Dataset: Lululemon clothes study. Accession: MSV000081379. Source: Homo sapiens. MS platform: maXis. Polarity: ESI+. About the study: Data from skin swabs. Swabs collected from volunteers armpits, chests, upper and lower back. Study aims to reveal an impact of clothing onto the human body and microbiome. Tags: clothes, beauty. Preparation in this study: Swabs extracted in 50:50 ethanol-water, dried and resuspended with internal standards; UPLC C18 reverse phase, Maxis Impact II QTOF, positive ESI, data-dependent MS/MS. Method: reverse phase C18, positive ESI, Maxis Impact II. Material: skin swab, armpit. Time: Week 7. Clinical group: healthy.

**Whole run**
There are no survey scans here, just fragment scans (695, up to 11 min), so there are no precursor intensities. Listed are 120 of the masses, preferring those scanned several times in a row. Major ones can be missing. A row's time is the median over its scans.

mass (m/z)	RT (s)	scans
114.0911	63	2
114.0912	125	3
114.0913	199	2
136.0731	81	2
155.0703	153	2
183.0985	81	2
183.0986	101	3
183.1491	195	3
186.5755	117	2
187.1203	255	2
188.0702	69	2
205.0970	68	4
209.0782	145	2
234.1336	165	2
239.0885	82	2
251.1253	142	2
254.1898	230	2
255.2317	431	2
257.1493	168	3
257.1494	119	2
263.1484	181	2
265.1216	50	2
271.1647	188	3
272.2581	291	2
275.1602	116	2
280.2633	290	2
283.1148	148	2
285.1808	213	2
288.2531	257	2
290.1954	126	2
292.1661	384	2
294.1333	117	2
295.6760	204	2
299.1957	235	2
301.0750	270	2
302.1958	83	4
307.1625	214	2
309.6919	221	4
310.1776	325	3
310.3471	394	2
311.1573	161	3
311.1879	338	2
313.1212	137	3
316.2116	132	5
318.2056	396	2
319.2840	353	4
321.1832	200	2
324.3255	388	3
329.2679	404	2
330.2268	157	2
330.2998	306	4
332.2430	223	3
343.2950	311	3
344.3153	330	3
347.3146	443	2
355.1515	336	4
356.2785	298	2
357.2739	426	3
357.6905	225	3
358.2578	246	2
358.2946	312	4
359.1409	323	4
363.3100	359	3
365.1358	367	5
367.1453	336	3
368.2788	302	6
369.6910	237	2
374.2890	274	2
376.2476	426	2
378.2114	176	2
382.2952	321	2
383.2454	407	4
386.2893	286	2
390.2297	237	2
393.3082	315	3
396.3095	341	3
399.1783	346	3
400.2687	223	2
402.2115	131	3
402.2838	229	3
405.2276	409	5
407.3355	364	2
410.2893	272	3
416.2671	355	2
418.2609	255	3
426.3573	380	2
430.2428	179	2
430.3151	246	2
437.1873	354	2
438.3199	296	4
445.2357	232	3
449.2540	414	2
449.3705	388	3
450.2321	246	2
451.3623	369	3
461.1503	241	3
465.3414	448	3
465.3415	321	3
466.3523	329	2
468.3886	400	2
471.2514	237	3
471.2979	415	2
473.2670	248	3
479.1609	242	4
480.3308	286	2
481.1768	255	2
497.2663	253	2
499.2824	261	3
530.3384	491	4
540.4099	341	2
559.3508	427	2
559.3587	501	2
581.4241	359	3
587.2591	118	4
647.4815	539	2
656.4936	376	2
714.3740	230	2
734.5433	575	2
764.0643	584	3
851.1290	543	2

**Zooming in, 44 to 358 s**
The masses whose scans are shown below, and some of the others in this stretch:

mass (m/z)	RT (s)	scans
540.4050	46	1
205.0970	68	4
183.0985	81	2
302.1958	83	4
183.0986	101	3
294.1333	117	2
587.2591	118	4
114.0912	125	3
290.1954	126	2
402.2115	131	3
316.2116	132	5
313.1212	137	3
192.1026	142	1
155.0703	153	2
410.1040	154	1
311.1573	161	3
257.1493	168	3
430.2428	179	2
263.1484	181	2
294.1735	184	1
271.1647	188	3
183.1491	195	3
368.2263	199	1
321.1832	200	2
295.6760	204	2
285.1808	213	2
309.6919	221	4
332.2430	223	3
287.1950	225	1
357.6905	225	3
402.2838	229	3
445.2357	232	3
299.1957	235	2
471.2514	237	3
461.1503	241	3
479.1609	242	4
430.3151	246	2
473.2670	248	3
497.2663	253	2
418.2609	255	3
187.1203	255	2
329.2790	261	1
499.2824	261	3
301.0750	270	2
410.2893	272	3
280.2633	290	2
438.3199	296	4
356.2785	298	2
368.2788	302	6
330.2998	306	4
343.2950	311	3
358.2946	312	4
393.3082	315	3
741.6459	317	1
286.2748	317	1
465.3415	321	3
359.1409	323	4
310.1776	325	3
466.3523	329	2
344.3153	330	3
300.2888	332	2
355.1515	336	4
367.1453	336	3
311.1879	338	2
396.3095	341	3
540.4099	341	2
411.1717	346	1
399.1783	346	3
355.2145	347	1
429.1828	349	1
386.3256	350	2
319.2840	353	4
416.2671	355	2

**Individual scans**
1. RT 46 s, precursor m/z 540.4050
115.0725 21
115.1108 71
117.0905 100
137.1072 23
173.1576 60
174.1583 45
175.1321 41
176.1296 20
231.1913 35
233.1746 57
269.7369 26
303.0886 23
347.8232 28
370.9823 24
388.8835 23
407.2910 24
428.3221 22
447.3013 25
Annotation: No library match. Formula: undetermined. By mass alone: 174.1583 C8H20N3O+.

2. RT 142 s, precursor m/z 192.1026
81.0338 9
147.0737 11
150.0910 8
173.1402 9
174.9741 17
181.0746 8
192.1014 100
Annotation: Ion formula probably C11H14NO2+. A better scan would help confirm this.

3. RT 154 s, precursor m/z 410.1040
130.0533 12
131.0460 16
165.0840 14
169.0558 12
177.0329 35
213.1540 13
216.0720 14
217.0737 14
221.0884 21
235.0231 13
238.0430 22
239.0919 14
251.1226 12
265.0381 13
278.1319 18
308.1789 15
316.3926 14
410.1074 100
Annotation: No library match. Formula: undetermined.

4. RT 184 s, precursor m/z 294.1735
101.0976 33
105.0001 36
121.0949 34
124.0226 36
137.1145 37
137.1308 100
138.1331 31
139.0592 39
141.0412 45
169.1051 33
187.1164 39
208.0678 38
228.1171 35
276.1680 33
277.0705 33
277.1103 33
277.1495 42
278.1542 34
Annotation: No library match. Ranked ion formulas (unconfirmed): C13H28NO4S+ 0.26. Mass differences fit NH3 to 277.1495.

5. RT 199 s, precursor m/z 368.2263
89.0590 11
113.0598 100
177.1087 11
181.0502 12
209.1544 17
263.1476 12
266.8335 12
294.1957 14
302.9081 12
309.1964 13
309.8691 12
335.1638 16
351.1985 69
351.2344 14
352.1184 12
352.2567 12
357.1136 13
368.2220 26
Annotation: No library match. Ranked ion formulas (unconfirmed): C16H34NO8+ 0.57. Top candidate: [M+NH4]+ of C16H30O8. If C16H34NO8+: assigned ions: 351.1985 C16H31O8+, 263.1476 C12H23O6+, 209.1544 C13H21O2+, 181.0502 C9H9O4+, 113.0598 C6H9O2+, 89.0590 C4H9O2+. Mass differences fit NH3 to 351.1985.

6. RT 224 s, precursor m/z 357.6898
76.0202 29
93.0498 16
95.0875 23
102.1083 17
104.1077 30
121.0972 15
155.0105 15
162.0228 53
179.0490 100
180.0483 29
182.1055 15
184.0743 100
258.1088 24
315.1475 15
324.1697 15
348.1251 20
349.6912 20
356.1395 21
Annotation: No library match. Formula: undetermined. By mass alone: 104.1077 C5H14NO+, 95.0875 C7H11+. Possible markers: 104.1077 (choline).

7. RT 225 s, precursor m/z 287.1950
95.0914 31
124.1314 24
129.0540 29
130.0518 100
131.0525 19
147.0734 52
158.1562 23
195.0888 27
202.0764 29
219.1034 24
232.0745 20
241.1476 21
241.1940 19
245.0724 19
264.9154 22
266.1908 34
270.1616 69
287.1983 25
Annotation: The ion is C14H27N2O4+. A better scan would help confirm this. Much of the strong signal is not assigned to this ion.

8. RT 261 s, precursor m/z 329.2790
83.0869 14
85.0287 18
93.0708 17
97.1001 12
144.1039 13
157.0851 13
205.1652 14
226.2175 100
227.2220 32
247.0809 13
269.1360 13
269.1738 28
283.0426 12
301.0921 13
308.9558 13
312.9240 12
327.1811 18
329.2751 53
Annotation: Ion formula probably C18H37N2O3+. This ion alone may not settle the call.

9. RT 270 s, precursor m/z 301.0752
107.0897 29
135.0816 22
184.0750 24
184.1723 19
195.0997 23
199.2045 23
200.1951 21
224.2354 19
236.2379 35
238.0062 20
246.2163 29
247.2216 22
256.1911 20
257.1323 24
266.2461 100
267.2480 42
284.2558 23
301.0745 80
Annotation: Ion formula probably C18H15NaOP+. This ion alone may not settle the call. Much of the strong signal is not assigned to this ion.

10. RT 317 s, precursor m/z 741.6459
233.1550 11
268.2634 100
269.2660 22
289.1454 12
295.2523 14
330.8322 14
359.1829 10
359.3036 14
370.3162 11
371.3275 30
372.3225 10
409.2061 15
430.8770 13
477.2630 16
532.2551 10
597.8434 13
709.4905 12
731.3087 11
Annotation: Ion formula probably C42H85N4O6+. A better scan would help confirm this. (p = 0.77).
Annotated peaks: 233.1550 C15H21O2+; 268.2634 C17H34NO+; 295.2523 C16H31N4O+

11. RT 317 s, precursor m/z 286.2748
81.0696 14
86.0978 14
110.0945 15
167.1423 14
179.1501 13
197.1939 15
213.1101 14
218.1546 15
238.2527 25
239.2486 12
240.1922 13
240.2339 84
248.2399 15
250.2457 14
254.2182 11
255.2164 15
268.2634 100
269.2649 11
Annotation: C17H36NO2+; most likely C17H35NO2 as [M+H]+. No structure assigned. (p = 0.78).
Annotated peaks: 81.0696 C6H9+; 86.0978 C5H12N+; 238.2527 C16H32N+ (loss of CH4O2); 240.2339 C15H30NO+ (loss of C2H6O); 268.2634 C17H34NO+ (loss of H2O)

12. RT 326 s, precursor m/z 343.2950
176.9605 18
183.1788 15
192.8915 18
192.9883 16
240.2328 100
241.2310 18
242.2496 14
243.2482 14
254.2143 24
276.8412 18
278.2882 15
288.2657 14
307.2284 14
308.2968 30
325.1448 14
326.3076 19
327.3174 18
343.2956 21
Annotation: Ion formula probably C19H39N2O3+. Much of the strong signal is not assigned to this ion.

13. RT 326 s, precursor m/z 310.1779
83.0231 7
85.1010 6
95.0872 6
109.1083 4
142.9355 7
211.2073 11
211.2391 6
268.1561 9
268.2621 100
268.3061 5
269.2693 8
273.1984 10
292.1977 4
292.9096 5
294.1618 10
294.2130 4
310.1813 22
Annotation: Ion formula probably C18H25NNaO2+. This ion alone may not settle the call. Much of the strong signal is not assigned to this ion.

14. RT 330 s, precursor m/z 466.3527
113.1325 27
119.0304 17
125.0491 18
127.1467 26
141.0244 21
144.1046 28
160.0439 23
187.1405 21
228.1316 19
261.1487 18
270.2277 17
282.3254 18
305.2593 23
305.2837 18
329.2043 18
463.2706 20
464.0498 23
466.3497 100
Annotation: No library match. Formula: undetermined. By mass alone: 127.1467 C9H19+, 113.1325 C8H17+.

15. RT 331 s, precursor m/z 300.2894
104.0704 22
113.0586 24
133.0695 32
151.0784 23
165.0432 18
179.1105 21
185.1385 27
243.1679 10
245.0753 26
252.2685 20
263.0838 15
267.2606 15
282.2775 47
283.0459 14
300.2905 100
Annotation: C18H38NO2+; most likely C18H37NO2 as [M+H]+. No structure assigned.

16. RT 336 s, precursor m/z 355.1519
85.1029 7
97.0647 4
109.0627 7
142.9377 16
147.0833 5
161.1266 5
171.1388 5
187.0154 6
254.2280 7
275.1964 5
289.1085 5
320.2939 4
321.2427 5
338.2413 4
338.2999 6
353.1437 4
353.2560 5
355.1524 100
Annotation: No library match. Formula: undetermined. Mass differences fit SO3 to 275.1964. By mass alone: 85.1029 C6H13+.

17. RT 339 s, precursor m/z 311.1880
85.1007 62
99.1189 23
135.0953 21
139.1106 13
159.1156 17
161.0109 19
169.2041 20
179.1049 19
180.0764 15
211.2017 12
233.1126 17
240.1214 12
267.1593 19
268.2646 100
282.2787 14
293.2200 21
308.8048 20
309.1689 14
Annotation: Ion formula probably C14H31O5S+. This ion alone may not settle the call. Much of the strong signal is not assigned to this ion.

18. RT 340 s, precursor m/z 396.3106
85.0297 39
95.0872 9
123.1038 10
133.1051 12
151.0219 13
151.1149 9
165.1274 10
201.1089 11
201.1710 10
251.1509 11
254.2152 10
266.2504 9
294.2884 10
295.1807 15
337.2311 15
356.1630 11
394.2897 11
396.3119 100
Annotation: Ion formula probably C23H42NO4+.

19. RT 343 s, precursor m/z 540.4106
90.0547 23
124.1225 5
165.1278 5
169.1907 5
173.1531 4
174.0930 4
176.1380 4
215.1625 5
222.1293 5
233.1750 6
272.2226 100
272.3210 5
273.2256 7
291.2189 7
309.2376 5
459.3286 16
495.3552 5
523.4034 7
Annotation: Ion formula probably C27H58NO9+. A better scan would help confirm this. (p = 0.89).
Annotated peaks: 165.1278 C11H17O+; 173.1531 C10H21O2+; 174.0930 C11H12NO+; 215.1625 C12H23O3+; 222.1293 C16H16N+; 233.1750 C12H25O4+; 272.2226 C15H30NO3+; 291.2189 C15H31O5+; 459.3286 C25H47O7+; 495.3552 C25H51O9+ (loss of C2H7N)

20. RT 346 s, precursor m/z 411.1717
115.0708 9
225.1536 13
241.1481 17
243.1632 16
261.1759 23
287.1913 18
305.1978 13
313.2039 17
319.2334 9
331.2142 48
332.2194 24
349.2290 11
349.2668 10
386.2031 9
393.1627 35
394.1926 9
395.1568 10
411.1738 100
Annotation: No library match. Formula: undetermined. Mass differences fit H2O to 393.1627, SO3 to 331.2142.

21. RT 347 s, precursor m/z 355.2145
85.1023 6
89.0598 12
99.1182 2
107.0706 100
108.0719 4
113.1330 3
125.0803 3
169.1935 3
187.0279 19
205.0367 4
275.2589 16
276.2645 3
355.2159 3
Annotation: Likely 2-(2-dodecoxyethoxy)ethyl hydrogen sulfate, CCCCCCCCCCCCOCCOCCOS(=O)(=O)O or a close isomer (C16H34O6S, [M+H]+). (p = 0.75).
Annotated peaks: 85.1023 C6H13+; 89.0598 C4H9O2+; 107.0706 C4H11O3+; 187.0279 C4H11O6S+; 275.2589 C16H35O3+ (loss of SO3); 355.2159 C16H35O6S+ precursor

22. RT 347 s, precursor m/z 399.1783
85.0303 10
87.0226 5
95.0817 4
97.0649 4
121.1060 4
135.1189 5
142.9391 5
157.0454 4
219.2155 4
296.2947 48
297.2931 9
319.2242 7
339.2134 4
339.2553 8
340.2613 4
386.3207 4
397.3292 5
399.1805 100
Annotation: Elutes with scan 21, and together they fit one molecule, C16H34O6S, as [M+H]+ there and [M+2Na-H]+ here. Without that clue: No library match. Formula: undetermined. Mass differences fit SO3 to 319.2242. By mass alone: 85.0303 C4H5O2+.

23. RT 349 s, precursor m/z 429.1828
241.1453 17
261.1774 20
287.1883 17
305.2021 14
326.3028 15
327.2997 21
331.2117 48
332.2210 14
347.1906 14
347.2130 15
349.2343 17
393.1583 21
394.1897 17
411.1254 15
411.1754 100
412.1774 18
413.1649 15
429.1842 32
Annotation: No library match. Ranked ion formulas (unconfirmed): C23H29N2O4S+ 0.16. Mass differences fit H2O to 411.1754.

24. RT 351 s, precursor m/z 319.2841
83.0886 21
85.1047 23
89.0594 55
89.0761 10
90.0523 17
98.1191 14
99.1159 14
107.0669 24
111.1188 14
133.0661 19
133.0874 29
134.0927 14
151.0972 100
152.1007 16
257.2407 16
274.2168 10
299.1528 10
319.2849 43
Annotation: C18H39O4+; most likely C18H38O4 as [M+H]+. No structure assigned. (p = 0.93).
Annotated peaks: 99.1159 C7H15+; 111.1188 C8H15+; 151.0972 C6H15O4+; 319.2849 C18H39O4+ precursor

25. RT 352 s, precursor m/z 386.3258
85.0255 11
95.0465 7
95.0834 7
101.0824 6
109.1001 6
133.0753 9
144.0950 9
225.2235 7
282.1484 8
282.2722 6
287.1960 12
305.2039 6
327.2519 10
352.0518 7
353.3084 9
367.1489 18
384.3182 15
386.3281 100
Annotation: Ion formula probably C22H44NO4+. A better scan would help confirm this.

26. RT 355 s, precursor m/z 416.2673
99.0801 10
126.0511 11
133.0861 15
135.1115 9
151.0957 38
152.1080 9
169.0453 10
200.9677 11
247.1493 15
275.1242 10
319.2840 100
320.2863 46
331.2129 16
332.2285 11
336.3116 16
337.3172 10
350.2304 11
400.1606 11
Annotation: [M+NH4]+ of C18H38O7S; a weak lead is 2-[2-(2-dodecoxyethoxy)ethoxy]ethyl hydrogen sulfate, CCCCCCCCCCCCOCCOCCOCCOS(=O)(=O)O or something close to it. A better scan would help confirm this. (p = 0.56).
Annotated peaks: 99.0801 C6H11O+; 133.0861 C6H13O3+; 151.0957 C6H15O4+; 152.1080 C9H14NO+; 319.2840 C18H39O4+ (loss of H3NO3S); 332.2285 C17H34NO3S+

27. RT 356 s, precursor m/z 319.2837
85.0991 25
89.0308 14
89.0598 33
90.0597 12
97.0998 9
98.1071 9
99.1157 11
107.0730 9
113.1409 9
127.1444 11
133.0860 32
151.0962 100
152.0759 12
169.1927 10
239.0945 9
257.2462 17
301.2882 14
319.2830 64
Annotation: C18H39O4+; most likely C18H38O4 as [M+H]+. No structure assigned. A better scan would help confirm this. (p = 0.79).
Candidates for C18H38O4 [M+H]+, with the chance of each: Triethylene Glycol Monododecyl Ether, CCCCCCCCCCCCOCCOCCOCCO (14%); something else (86%)
Annotated peaks: 97.0998 C7H13+; 99.1157 C7H15+; 151.0962 C6H15O4+; 257.2462 C16H33O2+ (loss of C2H6O2)

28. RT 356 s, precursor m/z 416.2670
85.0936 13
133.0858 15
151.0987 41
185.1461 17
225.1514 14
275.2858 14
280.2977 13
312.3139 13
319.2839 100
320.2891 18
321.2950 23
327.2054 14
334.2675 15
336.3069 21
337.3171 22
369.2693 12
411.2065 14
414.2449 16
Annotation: Ion formula probably C18H42NO7S+. A better scan would help confirm this.

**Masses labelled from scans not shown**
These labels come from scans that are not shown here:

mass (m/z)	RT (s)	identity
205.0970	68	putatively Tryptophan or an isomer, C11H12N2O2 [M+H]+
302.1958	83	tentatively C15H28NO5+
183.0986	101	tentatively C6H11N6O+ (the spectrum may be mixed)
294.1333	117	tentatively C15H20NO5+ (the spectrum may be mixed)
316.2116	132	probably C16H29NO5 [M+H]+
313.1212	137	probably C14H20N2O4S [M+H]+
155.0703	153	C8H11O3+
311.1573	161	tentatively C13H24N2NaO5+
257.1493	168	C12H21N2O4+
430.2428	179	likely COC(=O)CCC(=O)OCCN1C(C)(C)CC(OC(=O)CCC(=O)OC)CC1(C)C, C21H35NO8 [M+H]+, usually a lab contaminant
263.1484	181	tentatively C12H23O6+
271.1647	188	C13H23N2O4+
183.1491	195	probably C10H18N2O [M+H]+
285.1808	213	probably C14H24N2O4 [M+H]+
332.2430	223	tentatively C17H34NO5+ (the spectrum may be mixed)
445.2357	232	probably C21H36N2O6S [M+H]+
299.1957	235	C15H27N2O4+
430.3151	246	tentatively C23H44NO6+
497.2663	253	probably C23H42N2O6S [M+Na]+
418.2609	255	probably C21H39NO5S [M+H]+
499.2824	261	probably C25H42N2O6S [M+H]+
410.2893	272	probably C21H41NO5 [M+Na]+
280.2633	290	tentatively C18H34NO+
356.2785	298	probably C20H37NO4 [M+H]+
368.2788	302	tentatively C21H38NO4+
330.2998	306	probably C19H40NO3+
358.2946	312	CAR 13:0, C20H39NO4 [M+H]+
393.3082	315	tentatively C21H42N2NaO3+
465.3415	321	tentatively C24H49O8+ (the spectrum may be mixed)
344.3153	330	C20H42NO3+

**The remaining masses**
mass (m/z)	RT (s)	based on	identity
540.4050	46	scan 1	not assigned
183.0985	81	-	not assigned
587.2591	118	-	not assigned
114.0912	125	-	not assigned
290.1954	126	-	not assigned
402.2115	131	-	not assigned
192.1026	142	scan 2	tentatively C11H14NO2+
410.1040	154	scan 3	not assigned
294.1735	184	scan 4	not assigned
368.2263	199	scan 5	not assigned
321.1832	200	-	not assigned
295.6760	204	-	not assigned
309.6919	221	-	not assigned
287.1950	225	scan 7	probably C14H27N2O4+ (the spectrum may be mixed)
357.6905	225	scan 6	not assigned
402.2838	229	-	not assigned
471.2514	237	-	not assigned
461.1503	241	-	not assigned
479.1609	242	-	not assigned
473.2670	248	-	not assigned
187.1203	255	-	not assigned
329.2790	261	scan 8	tentatively C18H37N2O3+
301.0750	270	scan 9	tentatively C18H15NaOP+ (the spectrum may be mixed)
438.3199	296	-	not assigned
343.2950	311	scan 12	tentatively C19H39N2O3+ (the spectrum may be mixed)
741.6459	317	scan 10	tentatively C42H85N4O6+
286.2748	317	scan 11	probably C17H35NO2 [M+H]+
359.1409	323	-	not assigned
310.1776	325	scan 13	tentatively C18H25NNaO2+ (the spectrum may be mixed)
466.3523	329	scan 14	not assigned
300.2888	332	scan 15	probably C18H37NO2 [M+H]+
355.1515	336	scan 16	not assigned
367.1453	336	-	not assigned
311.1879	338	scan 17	tentatively C14H31O5S+ (the spectrum may be mixed)
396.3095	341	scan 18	tentatively C23H42NO4+
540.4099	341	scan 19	tentatively C27H58NO9+
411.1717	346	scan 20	not assigned
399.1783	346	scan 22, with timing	probably [M+2Na-H]+ of the molecule that gives 355.2145 (likely 2-(2-dodecoxyethoxy)ethyl hydrogen sulfate or an isomer), usually a lab contaminant
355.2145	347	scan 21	likely 2-(2-dodecoxyethoxy)ethyl hydrogen sulfate or an isomer, C16H34O6S [M+H]+, usually a lab contaminant
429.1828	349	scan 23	not assigned
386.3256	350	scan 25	tentatively C22H44NO4+
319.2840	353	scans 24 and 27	probably C18H38O4 [M+H]+
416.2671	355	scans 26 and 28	tentatively 2-[2-(2-dodecoxyethoxy)ethoxy]ethyl hydrogen sulfate or an isomer, C18H38O7S [M+NH4]+, usually a lab contaminant

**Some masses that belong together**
- At 347 s, 2 masses probably come from one molecule, likely 2-(2-dodecoxyethoxy)ethyl hydrogen sulfate or an isomer (C16H34O6S), usually a lab contaminant: 355.2145 [M+H]+ and 399.1783 [M+2Na-H]+.